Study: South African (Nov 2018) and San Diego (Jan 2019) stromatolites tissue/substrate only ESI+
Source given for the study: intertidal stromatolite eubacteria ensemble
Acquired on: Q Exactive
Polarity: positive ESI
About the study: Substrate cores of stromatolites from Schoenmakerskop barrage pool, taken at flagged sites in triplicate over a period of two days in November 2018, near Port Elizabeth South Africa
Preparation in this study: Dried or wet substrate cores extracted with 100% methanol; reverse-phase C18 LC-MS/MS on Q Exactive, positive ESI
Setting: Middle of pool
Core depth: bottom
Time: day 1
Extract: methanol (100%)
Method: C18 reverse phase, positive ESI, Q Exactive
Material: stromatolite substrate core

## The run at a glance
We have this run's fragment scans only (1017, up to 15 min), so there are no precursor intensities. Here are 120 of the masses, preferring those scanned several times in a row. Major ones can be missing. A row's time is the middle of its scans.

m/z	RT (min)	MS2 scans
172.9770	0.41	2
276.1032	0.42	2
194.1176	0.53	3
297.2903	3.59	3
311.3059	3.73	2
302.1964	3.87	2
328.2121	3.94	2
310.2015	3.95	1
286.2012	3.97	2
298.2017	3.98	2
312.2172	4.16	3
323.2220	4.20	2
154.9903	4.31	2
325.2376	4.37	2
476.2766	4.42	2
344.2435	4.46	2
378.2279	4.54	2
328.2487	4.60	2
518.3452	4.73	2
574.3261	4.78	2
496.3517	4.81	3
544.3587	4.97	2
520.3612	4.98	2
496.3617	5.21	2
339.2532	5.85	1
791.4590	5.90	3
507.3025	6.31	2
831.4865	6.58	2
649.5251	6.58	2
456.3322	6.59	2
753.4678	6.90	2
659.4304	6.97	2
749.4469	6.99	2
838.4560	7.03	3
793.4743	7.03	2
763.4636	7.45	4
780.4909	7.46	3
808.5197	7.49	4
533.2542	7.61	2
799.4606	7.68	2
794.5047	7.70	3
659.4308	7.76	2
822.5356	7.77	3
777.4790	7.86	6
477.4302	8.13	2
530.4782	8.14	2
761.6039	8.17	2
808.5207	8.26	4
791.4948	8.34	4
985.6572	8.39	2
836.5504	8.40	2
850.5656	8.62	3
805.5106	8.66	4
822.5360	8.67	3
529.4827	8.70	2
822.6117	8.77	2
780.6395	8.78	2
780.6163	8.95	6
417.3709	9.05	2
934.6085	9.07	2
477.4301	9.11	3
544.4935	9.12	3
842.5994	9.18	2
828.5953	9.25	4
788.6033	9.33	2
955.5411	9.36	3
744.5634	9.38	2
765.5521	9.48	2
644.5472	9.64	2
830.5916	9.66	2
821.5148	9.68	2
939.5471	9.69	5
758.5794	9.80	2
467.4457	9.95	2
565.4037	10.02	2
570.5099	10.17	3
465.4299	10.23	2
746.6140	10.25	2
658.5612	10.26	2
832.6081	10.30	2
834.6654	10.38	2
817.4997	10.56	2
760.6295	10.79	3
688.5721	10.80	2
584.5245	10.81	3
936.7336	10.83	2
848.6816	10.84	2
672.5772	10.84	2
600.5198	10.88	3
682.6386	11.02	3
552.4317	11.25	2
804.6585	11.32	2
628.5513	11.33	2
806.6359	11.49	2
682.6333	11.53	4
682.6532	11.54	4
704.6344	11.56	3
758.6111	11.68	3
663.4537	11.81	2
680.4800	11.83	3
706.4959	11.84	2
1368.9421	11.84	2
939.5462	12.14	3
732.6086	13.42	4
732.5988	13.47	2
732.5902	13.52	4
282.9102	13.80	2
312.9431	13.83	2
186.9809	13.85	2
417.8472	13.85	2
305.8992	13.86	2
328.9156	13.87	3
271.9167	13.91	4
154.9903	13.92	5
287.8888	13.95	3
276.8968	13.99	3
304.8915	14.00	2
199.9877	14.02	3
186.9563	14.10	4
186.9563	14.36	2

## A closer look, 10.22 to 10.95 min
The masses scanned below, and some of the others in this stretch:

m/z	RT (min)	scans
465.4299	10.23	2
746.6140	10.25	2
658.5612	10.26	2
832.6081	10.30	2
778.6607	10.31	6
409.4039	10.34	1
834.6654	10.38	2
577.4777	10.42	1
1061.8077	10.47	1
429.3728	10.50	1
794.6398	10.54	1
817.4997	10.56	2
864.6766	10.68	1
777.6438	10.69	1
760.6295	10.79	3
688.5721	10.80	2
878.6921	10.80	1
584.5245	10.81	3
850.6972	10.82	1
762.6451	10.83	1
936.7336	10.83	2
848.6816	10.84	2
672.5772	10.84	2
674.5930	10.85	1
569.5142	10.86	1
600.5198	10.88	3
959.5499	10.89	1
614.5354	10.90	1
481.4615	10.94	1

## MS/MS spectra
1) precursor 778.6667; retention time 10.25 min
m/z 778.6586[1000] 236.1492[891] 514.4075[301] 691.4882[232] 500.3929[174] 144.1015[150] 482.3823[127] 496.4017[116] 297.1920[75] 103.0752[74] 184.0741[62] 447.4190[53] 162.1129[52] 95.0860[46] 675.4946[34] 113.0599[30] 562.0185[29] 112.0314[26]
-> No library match. No confident formula. Small ions: 162.1129 C7H16NO3+, 95.0860 C7H11+.

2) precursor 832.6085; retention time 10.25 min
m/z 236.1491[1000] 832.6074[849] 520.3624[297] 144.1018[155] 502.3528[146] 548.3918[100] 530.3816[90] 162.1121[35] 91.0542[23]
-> DGTS or DGTA betaine lipid; DGTS 42:10; C52H81NO7; [M+H]+. Sum composition; the individual chains are not resolved.
Peaks:
  144.1018: C7H14NO2+
  236.1491: C10H22NO5+
  502.3528: C30H48NO5+
  520.3624: C30H50NO6+
  530.3816: C32H52NO5+
  548.3918: C32H54NO6+
  832.6074: precursor

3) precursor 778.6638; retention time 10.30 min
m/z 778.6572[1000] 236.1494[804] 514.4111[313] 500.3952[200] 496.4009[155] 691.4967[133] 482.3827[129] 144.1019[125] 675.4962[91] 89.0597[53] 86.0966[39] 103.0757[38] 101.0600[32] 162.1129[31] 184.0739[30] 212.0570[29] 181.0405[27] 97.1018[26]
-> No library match. No confident formula. Small ions: 144.1019 C7H14NO2+, 89.0597 C4H9O2+.

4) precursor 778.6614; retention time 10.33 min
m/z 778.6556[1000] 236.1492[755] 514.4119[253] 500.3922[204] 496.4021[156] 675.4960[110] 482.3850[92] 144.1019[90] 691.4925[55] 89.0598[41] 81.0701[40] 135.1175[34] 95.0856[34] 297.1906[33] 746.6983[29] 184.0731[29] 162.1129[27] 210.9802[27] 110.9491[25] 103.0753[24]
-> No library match. No confident formula. Small ions: 144.1019 C7H14NO2+, 89.0598 C4H9O2+, 81.0701 C6H9+.

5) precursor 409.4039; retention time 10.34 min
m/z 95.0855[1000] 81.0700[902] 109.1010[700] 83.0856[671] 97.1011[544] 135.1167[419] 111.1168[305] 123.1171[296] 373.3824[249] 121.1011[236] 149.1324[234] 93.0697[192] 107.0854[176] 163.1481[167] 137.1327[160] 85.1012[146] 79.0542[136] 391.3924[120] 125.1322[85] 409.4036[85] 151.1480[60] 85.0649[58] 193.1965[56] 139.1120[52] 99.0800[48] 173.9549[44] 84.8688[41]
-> C27H53O2+; most likely C27H52O2 as [M+H]+. No structure assigned. Confidence 0.91.
Peaks:
  79.0542: C6H7+
  81.0700: C6H9+
  83.0856: C6H11+
  85.0649: C5H9O+
  85.1012: C6H13+
  93.0697: C7H9+
  95.0855: C7H11+
  97.1011: C7H13+
  99.0800: C6H11O+
  107.0854: C8H11+
  109.1010: C8H13+
  111.1168: C8H15+
  121.1011: C9H13+
  123.1171: C9H15+
  125.1322: C9H17+
  135.1167: C10H15+
  137.1327: C10H17+
  139.1120: C9H15O+
  149.1324: C11H17+
  151.1480: C11H19+
  163.1481: C12H19+
  373.3824: C27H49+ loss of 2 H2O
  391.3924: C27H51O+ loss of H2O
  409.4036: precursor

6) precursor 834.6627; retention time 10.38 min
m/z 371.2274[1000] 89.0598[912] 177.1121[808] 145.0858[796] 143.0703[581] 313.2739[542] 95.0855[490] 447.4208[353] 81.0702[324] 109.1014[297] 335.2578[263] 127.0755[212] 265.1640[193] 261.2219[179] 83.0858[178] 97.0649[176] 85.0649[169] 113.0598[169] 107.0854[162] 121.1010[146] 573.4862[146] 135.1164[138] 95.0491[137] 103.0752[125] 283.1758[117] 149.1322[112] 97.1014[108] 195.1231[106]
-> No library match. No confident formula. Small ions: 149.1322 C11H17+, 143.0703 C7H11O3+, 135.1164 C10H15+, 127.0755 C7H11O2+, 121.1010 C9H13+, 113.0598 C6H9O2+, 109.1014 C8H13+, 107.0854 C8H11+, 97.1014 C7H13+, 97.0649 C6H9O+, 95.0855 C7H11+, 95.0491 C6H7O+, 89.0598 C4H9O2+, 85.0649 C5H9O+, 83.0858 C6H11+, 81.0702 C6H9+.

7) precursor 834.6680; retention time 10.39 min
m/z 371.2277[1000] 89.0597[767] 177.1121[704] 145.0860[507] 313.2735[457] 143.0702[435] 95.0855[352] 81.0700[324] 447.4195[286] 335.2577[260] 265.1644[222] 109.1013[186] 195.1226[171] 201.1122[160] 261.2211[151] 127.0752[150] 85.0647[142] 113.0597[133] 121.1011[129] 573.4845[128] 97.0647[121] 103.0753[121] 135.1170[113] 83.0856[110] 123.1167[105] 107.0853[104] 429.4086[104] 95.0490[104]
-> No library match. No confident formula. Small ions: 145.0860 C7H13O3+, 143.0702 C7H11O3+, 135.1170 C10H15+, 123.1167 C9H15+, 121.1011 C9H13+, 113.0597 C6H9O2+, 109.1013 C8H13+, 107.0853 C8H11+, 103.0753 C5H11O2+, 97.0647 C6H9O+, 95.0855 C7H11+, 95.0490 C6H7O+, 89.0597 C4H9O2+, 85.0647 C5H9O+, 83.0856 C6H11+, 81.0700 C6H9+.

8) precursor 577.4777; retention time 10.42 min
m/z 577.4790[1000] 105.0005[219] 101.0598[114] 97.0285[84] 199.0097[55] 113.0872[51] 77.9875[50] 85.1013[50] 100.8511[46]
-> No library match. No confident formula. Small ions: 101.0598 C5H9O2+, 97.0285 C5H5O2+, 85.1013 C6H13+.

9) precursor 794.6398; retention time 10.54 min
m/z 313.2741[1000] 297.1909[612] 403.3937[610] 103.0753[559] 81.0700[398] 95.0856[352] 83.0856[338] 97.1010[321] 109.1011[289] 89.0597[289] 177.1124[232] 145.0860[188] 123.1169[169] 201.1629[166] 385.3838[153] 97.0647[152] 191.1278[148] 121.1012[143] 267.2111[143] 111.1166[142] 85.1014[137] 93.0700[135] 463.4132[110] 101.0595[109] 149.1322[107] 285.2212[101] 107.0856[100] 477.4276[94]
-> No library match. No confident formula. Small ions: 149.1322 C11H17+, 145.0860 C7H13O3+, 123.1169 C9H15+, 121.1012 C9H13+, 111.1166 C8H15+, 109.1011 C8H13+, 107.0856 C8H11+, 103.0753 C5H11O2+, 97.1010 C7H13+, 97.0647 C6H9O+, 95.0856 C7H11+, 93.0700 C7H9+, 89.0597 C4H9O2+, 85.1014 C6H13+, 83.0856 C6H11+, 81.0700 C6H9+.

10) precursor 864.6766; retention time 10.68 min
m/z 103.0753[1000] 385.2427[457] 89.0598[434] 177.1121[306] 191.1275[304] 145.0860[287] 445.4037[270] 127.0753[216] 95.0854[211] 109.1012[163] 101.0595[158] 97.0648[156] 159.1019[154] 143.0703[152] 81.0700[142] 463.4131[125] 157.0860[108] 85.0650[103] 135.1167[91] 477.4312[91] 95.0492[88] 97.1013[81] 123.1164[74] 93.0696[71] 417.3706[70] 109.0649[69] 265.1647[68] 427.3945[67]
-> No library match. No confident formula. Small ions: 159.1019 C8H15O3+, 157.0860 C8H13O3+, 145.0860 C7H13O3+, 143.0703 C7H11O3+, 135.1167 C10H15+, 127.0753 C7H11O2+, 123.1164 C9H15+, 109.1012 C8H13+, 109.0649 C7H9O+, 103.0753 C5H11O2+, 97.1013 C7H13+, 97.0648 C6H9O+, 95.0854 C7H11+, 95.0492 C6H7O+, 93.0696 C7H9+, 89.0598 C4H9O2+, 85.0650 C5H9O+, 81.0700 C6H9+.

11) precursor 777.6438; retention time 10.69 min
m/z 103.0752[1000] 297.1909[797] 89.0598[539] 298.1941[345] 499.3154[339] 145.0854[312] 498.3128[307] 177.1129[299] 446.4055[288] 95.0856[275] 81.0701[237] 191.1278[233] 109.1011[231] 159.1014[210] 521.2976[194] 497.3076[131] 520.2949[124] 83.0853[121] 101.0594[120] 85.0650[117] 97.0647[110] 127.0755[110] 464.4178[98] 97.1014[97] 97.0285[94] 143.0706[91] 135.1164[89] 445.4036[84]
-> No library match. No confident formula. Small ions: 143.0706 C7H11O3+, 135.1164 C10H15+, 127.0755 C7H11O2+, 109.1011 C8H13+, 103.0752 C5H11O2+, 97.1014 C7H13+, 97.0647 C6H9O+, 97.0285 C5H5O2+, 95.0856 C7H11+, 89.0598 C4H9O2+, 85.0650 C5H9O+, 83.0853 C6H11+, 81.0701 C6H9+.

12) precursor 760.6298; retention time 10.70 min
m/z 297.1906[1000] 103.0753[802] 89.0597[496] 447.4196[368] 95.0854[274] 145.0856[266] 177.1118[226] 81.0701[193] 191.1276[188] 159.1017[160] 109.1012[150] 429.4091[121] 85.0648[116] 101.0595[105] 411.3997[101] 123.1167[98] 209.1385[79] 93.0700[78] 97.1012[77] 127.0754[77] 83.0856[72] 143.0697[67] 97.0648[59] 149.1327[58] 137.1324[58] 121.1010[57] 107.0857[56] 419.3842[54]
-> Tentative composition C43H86NO9+. Confidence 0.63.
Peaks:
  81.0701: C6H9+
  83.0856: C6H11+
  85.0648: C5H9O+
  93.0700: C7H9+
  95.0854: C7H11+
  97.0648: C6H9O+
  97.1012: C7H13+
  101.0595: C5H9O2+
  103.0753: C5H11O2+
  107.0857: C8H11+
  109.1012: C8H13+
  121.1010: C9H13+
  123.1167: C9H15+
  127.0754: C7H11O2+
  137.1324: C10H17+
  143.0697: C7H11O3+
  145.0856: C7H13O3+
  149.1327: C11H17+
  159.1017: C8H15O3+
  191.1276: C9H19O4+
  209.1385: C9H21O5+
  297.1906: C13H29O7+
  411.3997: C30H51+

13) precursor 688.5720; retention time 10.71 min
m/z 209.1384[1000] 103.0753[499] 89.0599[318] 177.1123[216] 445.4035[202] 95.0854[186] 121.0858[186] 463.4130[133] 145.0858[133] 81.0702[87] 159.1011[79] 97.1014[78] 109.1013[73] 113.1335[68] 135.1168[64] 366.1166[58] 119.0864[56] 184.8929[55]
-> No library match. No confident formula. Small ions: 145.0858 C7H13O3+, 135.1168 C10H15+, 121.0858 C5H13O3+, 109.1013 C8H13+, 103.0753 C5H11O2+, 97.1014 C7H13+, 95.0854 C7H11+, 89.0599 C4H9O2+, 81.0702 C6H9+.

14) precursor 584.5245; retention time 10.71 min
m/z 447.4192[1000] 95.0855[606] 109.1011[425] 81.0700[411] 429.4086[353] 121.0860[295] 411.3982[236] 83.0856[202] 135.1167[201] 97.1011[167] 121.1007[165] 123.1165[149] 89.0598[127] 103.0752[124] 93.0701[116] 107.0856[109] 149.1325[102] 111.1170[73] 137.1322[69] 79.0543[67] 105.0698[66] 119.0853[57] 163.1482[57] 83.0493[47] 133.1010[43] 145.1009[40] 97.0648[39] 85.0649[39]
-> C35H70NO5+; most likely C35H66O5 as [M+NH4]+. No structure assigned. Confidence 0.77.
Peaks:
  79.0543: C6H7+
  81.0700: C6H9+
  83.0493: C5H7O+
  83.0856: C6H11+
  93.0701: C7H9+
  95.0855: C7H11+
  97.1011: C7H13+
  103.0752: C5H11O2+
  105.0698: C8H9+
  107.0856: C8H11+
  109.1011: C8H13+
  111.1170: C8H15+
  119.0853: C9H11+
  121.0860: C5H13O3+
  121.1007: C9H13+
  123.1165: C9H15+
  133.1010: C10H13+
  135.1167: C10H15+
  137.1322: C10H17+
  145.1009: C11H13+
  149.1325: C11H17+
  163.1482: C12H19+

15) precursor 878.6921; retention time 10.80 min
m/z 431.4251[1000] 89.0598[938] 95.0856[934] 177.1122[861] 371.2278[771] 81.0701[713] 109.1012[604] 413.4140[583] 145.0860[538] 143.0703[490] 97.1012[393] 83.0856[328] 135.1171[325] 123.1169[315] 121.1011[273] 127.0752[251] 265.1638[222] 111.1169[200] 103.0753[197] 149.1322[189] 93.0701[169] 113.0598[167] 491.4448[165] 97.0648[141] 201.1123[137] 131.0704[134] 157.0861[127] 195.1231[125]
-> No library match. No confident formula. Small ions: 157.0861 C8H13O3+, 149.1322 C11H17+, 145.0860 C7H13O3+, 143.0703 C7H11O3+, 135.1171 C10H15+, 131.0704 C6H11O3+, 123.1169 C9H15+, 121.1011 C9H13+, 113.0598 C6H9O2+, 111.1169 C8H15+, 109.1012 C8H13+, 103.0753 C5H11O2+, 97.1012 C7H13+, 97.0648 C6H9O+, 95.0856 C7H11+, 93.0701 C7H9+, 89.0598 C4H9O2+, 83.0856 C6H11+, 81.0701 C6H9+.

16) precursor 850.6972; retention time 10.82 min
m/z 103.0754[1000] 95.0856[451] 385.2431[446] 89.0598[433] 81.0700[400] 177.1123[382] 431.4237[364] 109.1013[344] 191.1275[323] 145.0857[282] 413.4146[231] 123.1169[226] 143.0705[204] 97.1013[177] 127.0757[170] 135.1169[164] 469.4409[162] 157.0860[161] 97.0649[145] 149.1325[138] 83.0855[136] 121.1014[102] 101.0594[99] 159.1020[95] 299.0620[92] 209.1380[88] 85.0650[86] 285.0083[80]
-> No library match. No confident formula. Small ions: 159.1020 C8H15O3+, 157.0860 C8H13O3+, 149.1325 C11H17+, 143.0705 C7H11O3+, 135.1169 C10H15+, 127.0757 C7H11O2+, 123.1169 C9H15+, 121.1014 C9H13+, 109.1013 C8H13+, 103.0754 C5H11O2+, 97.1013 C7H13+, 97.0649 C6H9O+, 95.0856 C7H11+, 89.0598 C4H9O2+, 85.0650 C5H9O+, 83.0855 C6H11+, 81.0700 C6H9+.

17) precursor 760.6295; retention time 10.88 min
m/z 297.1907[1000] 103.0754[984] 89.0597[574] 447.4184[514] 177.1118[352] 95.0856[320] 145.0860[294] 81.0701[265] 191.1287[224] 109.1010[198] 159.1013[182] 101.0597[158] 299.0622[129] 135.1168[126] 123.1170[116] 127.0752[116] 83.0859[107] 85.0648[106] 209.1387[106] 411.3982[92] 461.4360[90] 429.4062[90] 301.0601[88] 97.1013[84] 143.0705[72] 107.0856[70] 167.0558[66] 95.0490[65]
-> Tentative composition C43H86NO9+. Confidence 0.63.
Peaks:
  81.0701: C6H9+
  83.0859: C6H11+
  85.0648: C5H9O+
  95.0490: C6H7O+
  95.0856: C7H11+
  97.1013: C7H13+
  101.0597: C5H9O2+
  103.0754: C5H11O2+
  107.0856: C8H11+
  109.1010: C8H13+
  123.1170: C9H15+
  127.0752: C7H11O2+
  135.1168: C10H15+
  143.0705: C7H11O3+
  145.0860: C7H13O3+
  159.1013: C8H15O3+
  167.0558: C5H11O6+
  191.1287: C9H19O4+
  209.1387: C9H21O5+
  297.1907: C13H29O7+
  411.3982: C30H51+

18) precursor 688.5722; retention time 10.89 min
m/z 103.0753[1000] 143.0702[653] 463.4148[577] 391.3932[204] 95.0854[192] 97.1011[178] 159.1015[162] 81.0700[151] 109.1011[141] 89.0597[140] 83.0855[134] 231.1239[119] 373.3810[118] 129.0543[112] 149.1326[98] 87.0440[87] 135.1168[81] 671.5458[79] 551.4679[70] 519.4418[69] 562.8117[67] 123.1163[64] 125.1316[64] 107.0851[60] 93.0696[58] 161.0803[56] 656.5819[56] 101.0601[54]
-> Tentative composition C39H78NO8+. Confidence 0.59.
Peaks:
  81.0700: C6H9+
  83.0855: C6H11+
  87.0440: C4H7O2+
  93.0696: C7H9+
  95.0854: C7H11+
  97.1011: C7H13+
  101.0601: C5H9O2+
  103.0753: C5H11O2+
  107.0851: C8H11+
  109.1011: C8H13+
  123.1163: C9H15+
  125.1316: C9H17+
  129.0543: C6H9O3+
  135.1168: C10H15+
  143.0702: C7H11O3+
  149.1326: C11H17+
  159.1015: C8H15O3+
  161.0803: C7H13O4+
  373.3810: C27H49+
  391.3932: C27H51O+
  671.5458: C39H75O8+ loss of NH3

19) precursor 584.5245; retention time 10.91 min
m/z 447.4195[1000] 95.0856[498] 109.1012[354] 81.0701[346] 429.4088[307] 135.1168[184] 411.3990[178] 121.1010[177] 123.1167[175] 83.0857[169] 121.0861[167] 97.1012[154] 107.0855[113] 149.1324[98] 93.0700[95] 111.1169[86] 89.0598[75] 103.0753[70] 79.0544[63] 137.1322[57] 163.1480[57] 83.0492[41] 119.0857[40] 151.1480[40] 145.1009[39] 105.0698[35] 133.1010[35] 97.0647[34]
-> C35H70NO5+; most likely C35H66O5 as [M+NH4]+. No structure assigned. Confidence 0.78.
Peaks:
  79.0544: C6H7+
  81.0701: C6H9+
  83.0492: C5H7O+
  83.0857: C6H11+
  93.0700: C7H9+
  95.0856: C7H11+
  97.1012: C7H13+
  103.0753: C5H11O2+
  107.0855: C8H11+
  109.1012: C8H13+
  111.1169: C8H15+
  119.0857: C9H11+
  121.0861: C5H13O3+
  121.1010: C9H13+
  123.1167: C9H15+
  135.1168: C10H15+
  137.1322: C10H17+
  149.1324: C11H17+
  163.1480: C12H19+

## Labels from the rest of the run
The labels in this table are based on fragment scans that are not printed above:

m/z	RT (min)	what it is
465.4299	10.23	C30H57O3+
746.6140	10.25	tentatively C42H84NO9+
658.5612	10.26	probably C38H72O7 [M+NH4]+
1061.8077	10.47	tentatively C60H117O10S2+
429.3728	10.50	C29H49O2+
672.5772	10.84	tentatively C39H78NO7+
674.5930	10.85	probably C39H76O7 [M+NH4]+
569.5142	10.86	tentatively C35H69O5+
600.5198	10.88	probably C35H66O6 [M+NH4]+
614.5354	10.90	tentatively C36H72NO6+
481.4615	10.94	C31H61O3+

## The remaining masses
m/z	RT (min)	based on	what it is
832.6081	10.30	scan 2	DGTS 42:10, C52H81NO7 [M+H]+
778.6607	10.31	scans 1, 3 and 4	unknown
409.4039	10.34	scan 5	probably C27H52O2 [M+H]+
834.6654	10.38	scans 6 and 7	unknown
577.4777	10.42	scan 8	unknown
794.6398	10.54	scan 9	unknown
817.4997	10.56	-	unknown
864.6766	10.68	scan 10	unknown
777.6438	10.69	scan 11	unknown
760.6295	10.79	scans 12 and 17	tentatively C43H86NO9+
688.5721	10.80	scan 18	tentatively C39H78NO8+
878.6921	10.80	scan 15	unknown
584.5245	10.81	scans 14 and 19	probably C35H66O5 [M+NH4]+
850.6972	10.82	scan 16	unknown
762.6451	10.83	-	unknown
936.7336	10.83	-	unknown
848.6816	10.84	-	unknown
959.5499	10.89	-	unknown